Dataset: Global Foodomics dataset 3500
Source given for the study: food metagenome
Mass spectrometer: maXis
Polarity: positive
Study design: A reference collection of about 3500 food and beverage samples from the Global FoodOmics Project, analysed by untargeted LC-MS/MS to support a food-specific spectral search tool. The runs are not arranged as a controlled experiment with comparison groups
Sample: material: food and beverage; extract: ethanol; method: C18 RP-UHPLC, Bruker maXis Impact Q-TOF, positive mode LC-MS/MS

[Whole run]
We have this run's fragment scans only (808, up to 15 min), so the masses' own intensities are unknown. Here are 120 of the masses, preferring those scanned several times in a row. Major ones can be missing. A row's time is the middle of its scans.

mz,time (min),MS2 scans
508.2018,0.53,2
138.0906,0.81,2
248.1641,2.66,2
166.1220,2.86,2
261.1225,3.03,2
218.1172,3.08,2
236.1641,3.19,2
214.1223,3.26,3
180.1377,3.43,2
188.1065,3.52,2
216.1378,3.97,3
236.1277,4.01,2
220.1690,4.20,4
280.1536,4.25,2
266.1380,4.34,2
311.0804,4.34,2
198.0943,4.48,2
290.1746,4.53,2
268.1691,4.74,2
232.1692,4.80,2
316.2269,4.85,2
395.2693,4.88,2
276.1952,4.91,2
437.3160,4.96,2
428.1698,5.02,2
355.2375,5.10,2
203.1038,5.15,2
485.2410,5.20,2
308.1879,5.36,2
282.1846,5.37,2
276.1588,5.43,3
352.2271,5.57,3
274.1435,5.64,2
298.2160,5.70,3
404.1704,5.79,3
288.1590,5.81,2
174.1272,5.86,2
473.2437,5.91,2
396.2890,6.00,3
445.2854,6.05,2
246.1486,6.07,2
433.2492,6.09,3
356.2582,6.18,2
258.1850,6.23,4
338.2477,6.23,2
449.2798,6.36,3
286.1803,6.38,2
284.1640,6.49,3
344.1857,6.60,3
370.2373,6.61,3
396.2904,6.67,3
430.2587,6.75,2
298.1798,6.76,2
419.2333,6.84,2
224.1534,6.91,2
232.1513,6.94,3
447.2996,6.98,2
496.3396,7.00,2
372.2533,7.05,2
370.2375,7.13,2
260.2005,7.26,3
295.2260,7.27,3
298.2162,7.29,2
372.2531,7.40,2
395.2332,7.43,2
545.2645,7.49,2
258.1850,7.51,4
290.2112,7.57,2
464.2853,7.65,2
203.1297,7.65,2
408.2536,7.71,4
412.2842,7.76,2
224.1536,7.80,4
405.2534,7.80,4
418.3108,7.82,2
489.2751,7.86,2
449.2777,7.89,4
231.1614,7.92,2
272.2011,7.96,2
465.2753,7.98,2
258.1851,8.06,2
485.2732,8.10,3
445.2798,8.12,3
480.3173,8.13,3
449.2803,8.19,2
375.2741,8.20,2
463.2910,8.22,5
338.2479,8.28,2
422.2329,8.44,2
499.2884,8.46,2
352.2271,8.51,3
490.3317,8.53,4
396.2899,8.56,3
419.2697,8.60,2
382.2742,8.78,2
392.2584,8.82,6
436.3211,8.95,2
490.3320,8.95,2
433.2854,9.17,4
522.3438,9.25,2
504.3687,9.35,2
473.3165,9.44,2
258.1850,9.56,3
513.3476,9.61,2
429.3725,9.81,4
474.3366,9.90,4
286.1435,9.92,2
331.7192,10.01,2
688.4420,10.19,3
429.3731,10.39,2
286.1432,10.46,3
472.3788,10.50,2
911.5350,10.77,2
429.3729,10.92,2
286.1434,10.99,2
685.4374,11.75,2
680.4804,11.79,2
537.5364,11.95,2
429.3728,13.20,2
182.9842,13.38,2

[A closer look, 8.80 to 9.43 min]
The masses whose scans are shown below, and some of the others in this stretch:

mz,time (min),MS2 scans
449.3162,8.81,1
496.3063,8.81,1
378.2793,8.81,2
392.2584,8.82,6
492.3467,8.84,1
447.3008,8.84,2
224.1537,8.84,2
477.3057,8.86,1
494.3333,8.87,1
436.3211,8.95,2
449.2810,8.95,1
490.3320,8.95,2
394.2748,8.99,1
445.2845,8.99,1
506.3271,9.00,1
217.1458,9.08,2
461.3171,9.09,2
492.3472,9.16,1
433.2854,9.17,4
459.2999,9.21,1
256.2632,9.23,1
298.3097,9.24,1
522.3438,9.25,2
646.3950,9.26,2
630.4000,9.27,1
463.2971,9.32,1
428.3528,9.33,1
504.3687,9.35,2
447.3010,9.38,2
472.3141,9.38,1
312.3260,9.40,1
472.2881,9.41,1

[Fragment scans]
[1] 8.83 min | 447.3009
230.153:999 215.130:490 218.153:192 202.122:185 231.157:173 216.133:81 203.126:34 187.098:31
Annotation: Ion C29H39N2O2+, likely [M+H]+ of C29H38N2O2; structure open.
Annotated peaks: m/z 230.153 C15H20NO+ | m/z 218.153 C14H20NO+

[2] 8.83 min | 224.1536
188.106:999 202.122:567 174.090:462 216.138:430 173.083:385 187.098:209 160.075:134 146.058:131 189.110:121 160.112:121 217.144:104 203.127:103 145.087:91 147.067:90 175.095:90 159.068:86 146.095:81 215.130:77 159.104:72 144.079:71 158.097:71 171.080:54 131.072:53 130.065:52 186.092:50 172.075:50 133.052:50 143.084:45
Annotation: Not annotated.

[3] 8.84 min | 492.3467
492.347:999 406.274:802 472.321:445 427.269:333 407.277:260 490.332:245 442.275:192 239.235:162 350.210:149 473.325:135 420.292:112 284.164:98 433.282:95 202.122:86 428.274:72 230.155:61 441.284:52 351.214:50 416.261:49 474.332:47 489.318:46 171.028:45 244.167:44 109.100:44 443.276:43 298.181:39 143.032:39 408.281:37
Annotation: Ion formula probably C32H46NO3+.

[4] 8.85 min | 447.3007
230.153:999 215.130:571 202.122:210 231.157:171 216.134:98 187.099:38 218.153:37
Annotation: Ion C29H39N2O2+, likely [M+H]+ of C29H38N2O2; structure open.
Annotated peaks: m/z 230.153 C15H20NO+

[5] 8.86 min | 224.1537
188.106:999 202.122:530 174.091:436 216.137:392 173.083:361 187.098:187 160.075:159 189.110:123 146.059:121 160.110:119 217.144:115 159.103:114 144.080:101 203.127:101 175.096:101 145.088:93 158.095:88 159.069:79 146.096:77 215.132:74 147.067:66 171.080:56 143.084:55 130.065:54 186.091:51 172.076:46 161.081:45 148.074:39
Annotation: Unassigned.

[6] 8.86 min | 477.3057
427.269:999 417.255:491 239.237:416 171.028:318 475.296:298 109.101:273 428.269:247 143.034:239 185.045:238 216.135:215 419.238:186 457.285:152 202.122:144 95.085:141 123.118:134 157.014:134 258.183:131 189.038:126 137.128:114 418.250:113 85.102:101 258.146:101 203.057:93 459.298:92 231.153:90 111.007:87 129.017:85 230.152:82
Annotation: Fragments with one fitting formula: 111.007 C5H3O3+, 109.101 C8H13+, 95.085 C7H11+, 85.102 C6H13+.

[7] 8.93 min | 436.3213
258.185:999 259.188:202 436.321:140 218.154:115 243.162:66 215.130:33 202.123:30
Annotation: Ion formula probably C29H42NO2+.
Annotated peaks: m/z 436.321 C29H42NO2+ (precursor) | m/z 258.185 C17H24NO+ | m/z 218.154 C14H20NO+

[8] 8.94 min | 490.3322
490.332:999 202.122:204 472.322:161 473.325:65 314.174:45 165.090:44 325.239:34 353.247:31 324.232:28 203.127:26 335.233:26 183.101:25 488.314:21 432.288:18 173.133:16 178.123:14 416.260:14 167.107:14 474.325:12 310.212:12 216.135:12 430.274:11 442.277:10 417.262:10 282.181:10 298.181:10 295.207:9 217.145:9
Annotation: Neutral losses: H2O to 472.322. Tentative formulas, best first: C32H44NO3+, score 0.79. Under C32H44NO3+: assigned product ions: 472.322 C32H42NO2+, 432.288 C29H38NO2+, 430.274 C29H36NO2+, 416.260 C28H34NO2+, 353.247 C24H33O2+, 335.233 C24H31O+, 324.232 C22H30NO+, 314.174 C19H24NO3+, 310.212 C21H28NO+, 298.181 C19H24NO2+, 295.207 C21H27O+, 183.101 C10H15O3+, 178.123 C11H16NO+, 173.133 C13H17+, 167.107 C10H15O2+, 165.090 C10H13O2+.

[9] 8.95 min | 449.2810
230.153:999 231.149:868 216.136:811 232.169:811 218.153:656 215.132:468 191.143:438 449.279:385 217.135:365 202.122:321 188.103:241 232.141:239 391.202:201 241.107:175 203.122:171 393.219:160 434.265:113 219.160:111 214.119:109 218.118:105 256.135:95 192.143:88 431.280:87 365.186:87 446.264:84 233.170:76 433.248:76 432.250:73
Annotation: Neutral losses: C4H8 to 393.219.

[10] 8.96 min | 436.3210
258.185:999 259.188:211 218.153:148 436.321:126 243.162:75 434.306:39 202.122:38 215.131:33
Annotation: Ion formula probably C29H42NO2+.
Annotated peaks: m/z 436.321 C29H42NO2+ (precursor) | m/z 258.185 C17H24NO+ | m/z 218.153 C14H20NO+

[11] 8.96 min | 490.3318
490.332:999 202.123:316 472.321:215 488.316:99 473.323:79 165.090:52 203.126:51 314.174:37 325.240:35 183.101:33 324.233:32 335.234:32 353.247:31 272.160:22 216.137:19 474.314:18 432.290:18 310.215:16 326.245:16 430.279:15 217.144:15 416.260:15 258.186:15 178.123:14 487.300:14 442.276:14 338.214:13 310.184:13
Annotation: Formula only (level 4): ion C32H44NO3+; adduct uncertain.
Annotated peaks: m/z 490.332 C32H44NO3+ (precursor) | m/z 472.321 C32H42NO2+ (H2O lost) | m/z 432.290 C29H38NO2+ (C3H6O lost) | m/z 416.260 C28H34NO2+ (C4H10O lost) | m/z 353.247 C24H33O2+ | m/z 335.234 C24H31O+ | m/z 324.233 C22H30NO+ | m/z 314.174 C19H24NO3+ | m/z 310.215 C21H28NO+ | m/z 258.186 C17H24NO+ | m/z 216.137 C14H18NO+ | m/z 183.101 C10H15O3+ | m/z 178.123 C11H16NO+ | m/z 165.090 C10H13O2+

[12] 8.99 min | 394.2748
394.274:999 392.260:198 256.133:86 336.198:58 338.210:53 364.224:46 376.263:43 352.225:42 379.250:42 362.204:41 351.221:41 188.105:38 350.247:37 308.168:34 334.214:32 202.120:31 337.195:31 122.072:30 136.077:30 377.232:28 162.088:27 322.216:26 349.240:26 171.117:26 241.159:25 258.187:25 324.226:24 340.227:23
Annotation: Neutral losses: H2O to 376.263, C3H6 to 352.225, C4H8 to 338.210. Tentative formulas, best first: C26H36NO2+, score 0.84. The first would be C26H35NO2 as [M+H]+. Under C26H36NO2+: fragments: 376.263 C26H34NO+, 364.224 C24H30NO2+, 352.225 C23H30NO2+, 350.247 C24H32NO+, 340.227 C22H30NO2+, 338.210 C22H28NO2+, 334.214 C23H28NO+, 322.216 C22H28NO+, 256.133 C16H18NO2+, 241.159 C17H21O+, 188.105 C12H14NO+, 171.117 C13H15+.

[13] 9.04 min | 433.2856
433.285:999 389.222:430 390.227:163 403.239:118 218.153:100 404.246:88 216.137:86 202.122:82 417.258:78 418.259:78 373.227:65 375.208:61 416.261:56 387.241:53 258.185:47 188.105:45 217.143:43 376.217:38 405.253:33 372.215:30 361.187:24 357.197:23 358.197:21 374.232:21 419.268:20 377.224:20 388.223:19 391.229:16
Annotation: Tentatively CCOc1ccc2c(c1)C(C)=CC(C)(C)N2c1cc(OCC)cc2c1NC(C)(C)C=C2C or a related isomer (C28H36N2O2, [M+H]+).
Annotated peaks: m/z 433.285 C28H37N2O2+ (precursor) | m/z 419.268 C27H35N2O2+ (CH2 lost) | m/z 405.253 C26H33N2O2+ (C2H4 lost) | m/z 403.239 C26H31N2O2+ (C2H6 lost) | m/z 389.222 C25H29N2O2+ (C3H8 lost) | m/z 388.223 C26H30NO2+ (C2H7N lost) | m/z 387.241 C26H31N2O+ (C2H6O lost) | m/z 377.224 C24H29N2O2+ (C4H8 lost) | m/z 375.208 C24H27N2O2+ (C4H10 lost) | m/z 373.227 C25H29N2O+ (C3H8O lost) | m/z 361.187 C23H25N2O2+ (C5H12 lost) | m/z 258.185 C17H24NO+ | m/z 218.153 C14H20NO+ | m/z 216.137 C14H18NO+ | m/z 188.105 C12H14NO+
Ranked candidates for C28H36N2O2 [M+H]+: CCOc1ccc2c(c1)C(C)=CC(C)(C)N2c1cc(OCC)cc2c1NC(C)(C)C=C2C: 24% | something else: 76%

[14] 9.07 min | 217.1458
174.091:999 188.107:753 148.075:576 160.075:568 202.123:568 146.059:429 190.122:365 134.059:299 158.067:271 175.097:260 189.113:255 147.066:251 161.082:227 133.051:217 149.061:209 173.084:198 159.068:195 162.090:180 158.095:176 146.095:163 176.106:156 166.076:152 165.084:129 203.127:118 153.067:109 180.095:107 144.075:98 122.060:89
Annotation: Neutral losses: C2H4 to 189.113, C4H8 to 161.082.

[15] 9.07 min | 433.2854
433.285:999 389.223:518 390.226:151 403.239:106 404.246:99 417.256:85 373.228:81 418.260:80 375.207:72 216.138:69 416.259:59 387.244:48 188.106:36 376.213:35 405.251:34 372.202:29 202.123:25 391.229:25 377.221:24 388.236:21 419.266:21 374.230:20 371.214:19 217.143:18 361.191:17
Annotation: Tentatively CCOc1ccc2c(c1)C(C)=CC(C)(C)N2c1cc(OCC)cc2c1NC(C)(C)C=C2C or a related isomer (C28H36N2O2, [M+H]+).
Annotated peaks: m/z 433.285 C28H37N2O2+ (precursor) | m/z 416.259 C28H34NO2+ (NH3 lost) | m/z 403.239 C26H31N2O2+ (C2H6 lost) | m/z 389.223 C25H29N2O2+ (C3H8 lost) | m/z 387.244 C26H31N2O+ (C2H6O lost) | m/z 377.221 C24H29N2O2+ (C4H8 lost) | m/z 375.207 C24H27N2O2+ (C4H10 lost) | m/z 373.228 C25H29N2O+ (C3H8O lost) | m/z 216.138 C14H18NO+ | m/z 188.106 C12H14NO+
Ranked candidates for C28H36N2O2 [M+H]+: CCOc1ccc2c(c1)C(C)=CC(C)(C)N2c1cc(OCC)cc2c1NC(C)(C)C=C2C: 24% | something else: 76%

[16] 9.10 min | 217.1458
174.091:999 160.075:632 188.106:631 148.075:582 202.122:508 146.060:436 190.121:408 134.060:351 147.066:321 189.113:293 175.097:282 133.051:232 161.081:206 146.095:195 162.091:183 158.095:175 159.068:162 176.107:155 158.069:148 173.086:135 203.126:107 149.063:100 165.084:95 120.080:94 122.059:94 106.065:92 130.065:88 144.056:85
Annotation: Neutral losses: C2H4 to 189.113. Fragments with one fitting formula: 130.065 C9H8N+, 120.080 C8H10N+, 106.065 C7H8N+.

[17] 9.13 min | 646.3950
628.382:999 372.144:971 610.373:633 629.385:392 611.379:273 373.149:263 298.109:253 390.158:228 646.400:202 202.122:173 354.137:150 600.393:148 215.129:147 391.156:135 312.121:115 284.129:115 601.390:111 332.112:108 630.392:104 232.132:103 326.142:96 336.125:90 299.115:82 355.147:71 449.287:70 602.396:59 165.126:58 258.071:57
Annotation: Ion formula probably C36H56NO9+.
Annotated peaks: m/z 628.382 C36H54NO8+ (H2O lost) | m/z 610.373 C36H52NO7+ (2 H2O lost) | m/z 449.287 C26H41O6+ | m/z 372.144 C20H22NO6+ | m/z 355.147 C28H19+ | m/z 336.125 C13H22NO9+ | m/z 332.112 C17H18NO6+ | m/z 326.142 C12H24NO9+ | m/z 312.121 C18H18NO4+ | m/z 298.109 C10H20NO9+ | m/z 284.129 C17H18NO3+ | m/z 232.132 C14H18NO2+ | m/z 165.126 C11H17O+

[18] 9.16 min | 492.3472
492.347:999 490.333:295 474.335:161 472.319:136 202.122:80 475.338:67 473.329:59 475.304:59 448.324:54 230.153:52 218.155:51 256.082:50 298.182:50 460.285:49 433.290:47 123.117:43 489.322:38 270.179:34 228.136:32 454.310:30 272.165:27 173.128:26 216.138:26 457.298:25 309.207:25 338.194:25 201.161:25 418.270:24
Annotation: Neutral losses: H2O to 474.335. Fragments with one fitting formula: 123.117 C9H15+.

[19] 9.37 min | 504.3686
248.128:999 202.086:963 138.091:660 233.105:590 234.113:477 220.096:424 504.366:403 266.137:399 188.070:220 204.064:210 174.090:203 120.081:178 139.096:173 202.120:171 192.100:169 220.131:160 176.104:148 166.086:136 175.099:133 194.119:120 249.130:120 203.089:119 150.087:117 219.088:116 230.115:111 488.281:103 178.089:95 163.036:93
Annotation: Tentative formulas, best first: C30H50NO5+, score 0.57; C27H54NO5S+, score 0.16. Under C30H50NO5+: assigned ions: 266.137 C14H20NO4+, 248.128 C14H18NO3+, 234.113 C13H16NO3+, 230.115 C14H16NO2+, 220.131 C13H18NO2+, 220.096 C12H14NO3+, 204.064 C11H10NO3+, 202.086 C12H12NO2+, 192.100 C11H14NO2+, 188.070 C11H10NO2+, 174.090 C11H12NO+, 166.086 C9H12NO2+, 138.091 C8H12NO+, 120.081 C8H10N+.

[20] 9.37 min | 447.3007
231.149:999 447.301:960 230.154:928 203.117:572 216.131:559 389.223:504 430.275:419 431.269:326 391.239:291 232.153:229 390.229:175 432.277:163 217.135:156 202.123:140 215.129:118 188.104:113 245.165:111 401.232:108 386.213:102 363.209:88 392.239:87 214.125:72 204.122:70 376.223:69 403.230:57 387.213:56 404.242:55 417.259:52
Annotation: Neutral losses: NH3 to 430.275, C4H8 to 391.239.

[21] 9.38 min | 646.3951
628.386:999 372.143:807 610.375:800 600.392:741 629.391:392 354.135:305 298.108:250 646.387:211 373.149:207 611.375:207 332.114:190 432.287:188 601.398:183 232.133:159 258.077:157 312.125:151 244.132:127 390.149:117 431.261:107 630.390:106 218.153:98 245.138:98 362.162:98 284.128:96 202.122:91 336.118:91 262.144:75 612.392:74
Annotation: Ion formula probably C36H56NO9+.
Annotated peaks: m/z 628.386 C36H54NO8+ (H2O lost) | m/z 610.375 C36H52NO7+ (2 H2O lost) | m/z 431.261 C22H39O8+ | m/z 390.149 C20H24NO7+ | m/z 372.143 C20H22NO6+ | m/z 354.135 C20H20NO5+ | m/z 332.114 C17H18NO6+ | m/z 312.125 C11H22NO9+ | m/z 298.108 C17H16NO4+ | m/z 284.128 C17H18NO3+ | m/z 262.144 C15H20NO3+ | m/z 258.077 C14H12NO4+ | m/z 245.138 C12H21O5+ | m/z 244.132 C15H18NO2+ | m/z 232.133 C14H18NO2+ | m/z 218.153 C14H20NO+

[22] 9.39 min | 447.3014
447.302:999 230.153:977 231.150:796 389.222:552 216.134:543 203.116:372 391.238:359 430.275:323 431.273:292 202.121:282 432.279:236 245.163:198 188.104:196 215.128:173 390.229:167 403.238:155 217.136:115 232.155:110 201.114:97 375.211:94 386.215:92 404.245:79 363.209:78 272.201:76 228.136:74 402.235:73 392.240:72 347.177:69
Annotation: Neutral losses: NH3 to 430.275, C4H8 to 391.238.

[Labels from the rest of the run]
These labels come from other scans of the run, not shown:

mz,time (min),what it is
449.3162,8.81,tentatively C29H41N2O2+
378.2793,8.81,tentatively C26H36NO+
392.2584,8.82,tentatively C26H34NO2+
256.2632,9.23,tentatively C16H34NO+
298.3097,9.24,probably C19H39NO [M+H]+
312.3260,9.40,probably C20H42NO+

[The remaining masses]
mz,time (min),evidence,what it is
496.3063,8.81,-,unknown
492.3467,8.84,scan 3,tentatively C32H46NO3+
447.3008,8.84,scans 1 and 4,probably C29H38N2O2 [M+H]+
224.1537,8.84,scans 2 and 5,unknown
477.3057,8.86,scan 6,unknown
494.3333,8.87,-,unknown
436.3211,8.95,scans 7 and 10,tentatively C29H42NO2+
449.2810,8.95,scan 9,unknown
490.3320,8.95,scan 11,C32H44NO3+
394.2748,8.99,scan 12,unknown
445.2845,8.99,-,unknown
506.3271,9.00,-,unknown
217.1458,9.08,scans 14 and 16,unknown
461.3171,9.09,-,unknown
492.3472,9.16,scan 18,unknown
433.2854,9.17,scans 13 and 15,"tentatively CCOc1ccc2c(c1)C(C)=CC(C)(C)N2c1cc(OCC)cc2c1NC(C)(C)C=C2C or an isomer, C28H36N2O2 [M+H]+, usually a lab contaminant"
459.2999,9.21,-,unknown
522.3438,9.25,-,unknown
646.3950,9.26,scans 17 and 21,tentatively C36H56NO9+
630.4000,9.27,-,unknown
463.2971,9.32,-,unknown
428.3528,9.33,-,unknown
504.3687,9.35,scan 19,unknown
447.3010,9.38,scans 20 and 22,unknown
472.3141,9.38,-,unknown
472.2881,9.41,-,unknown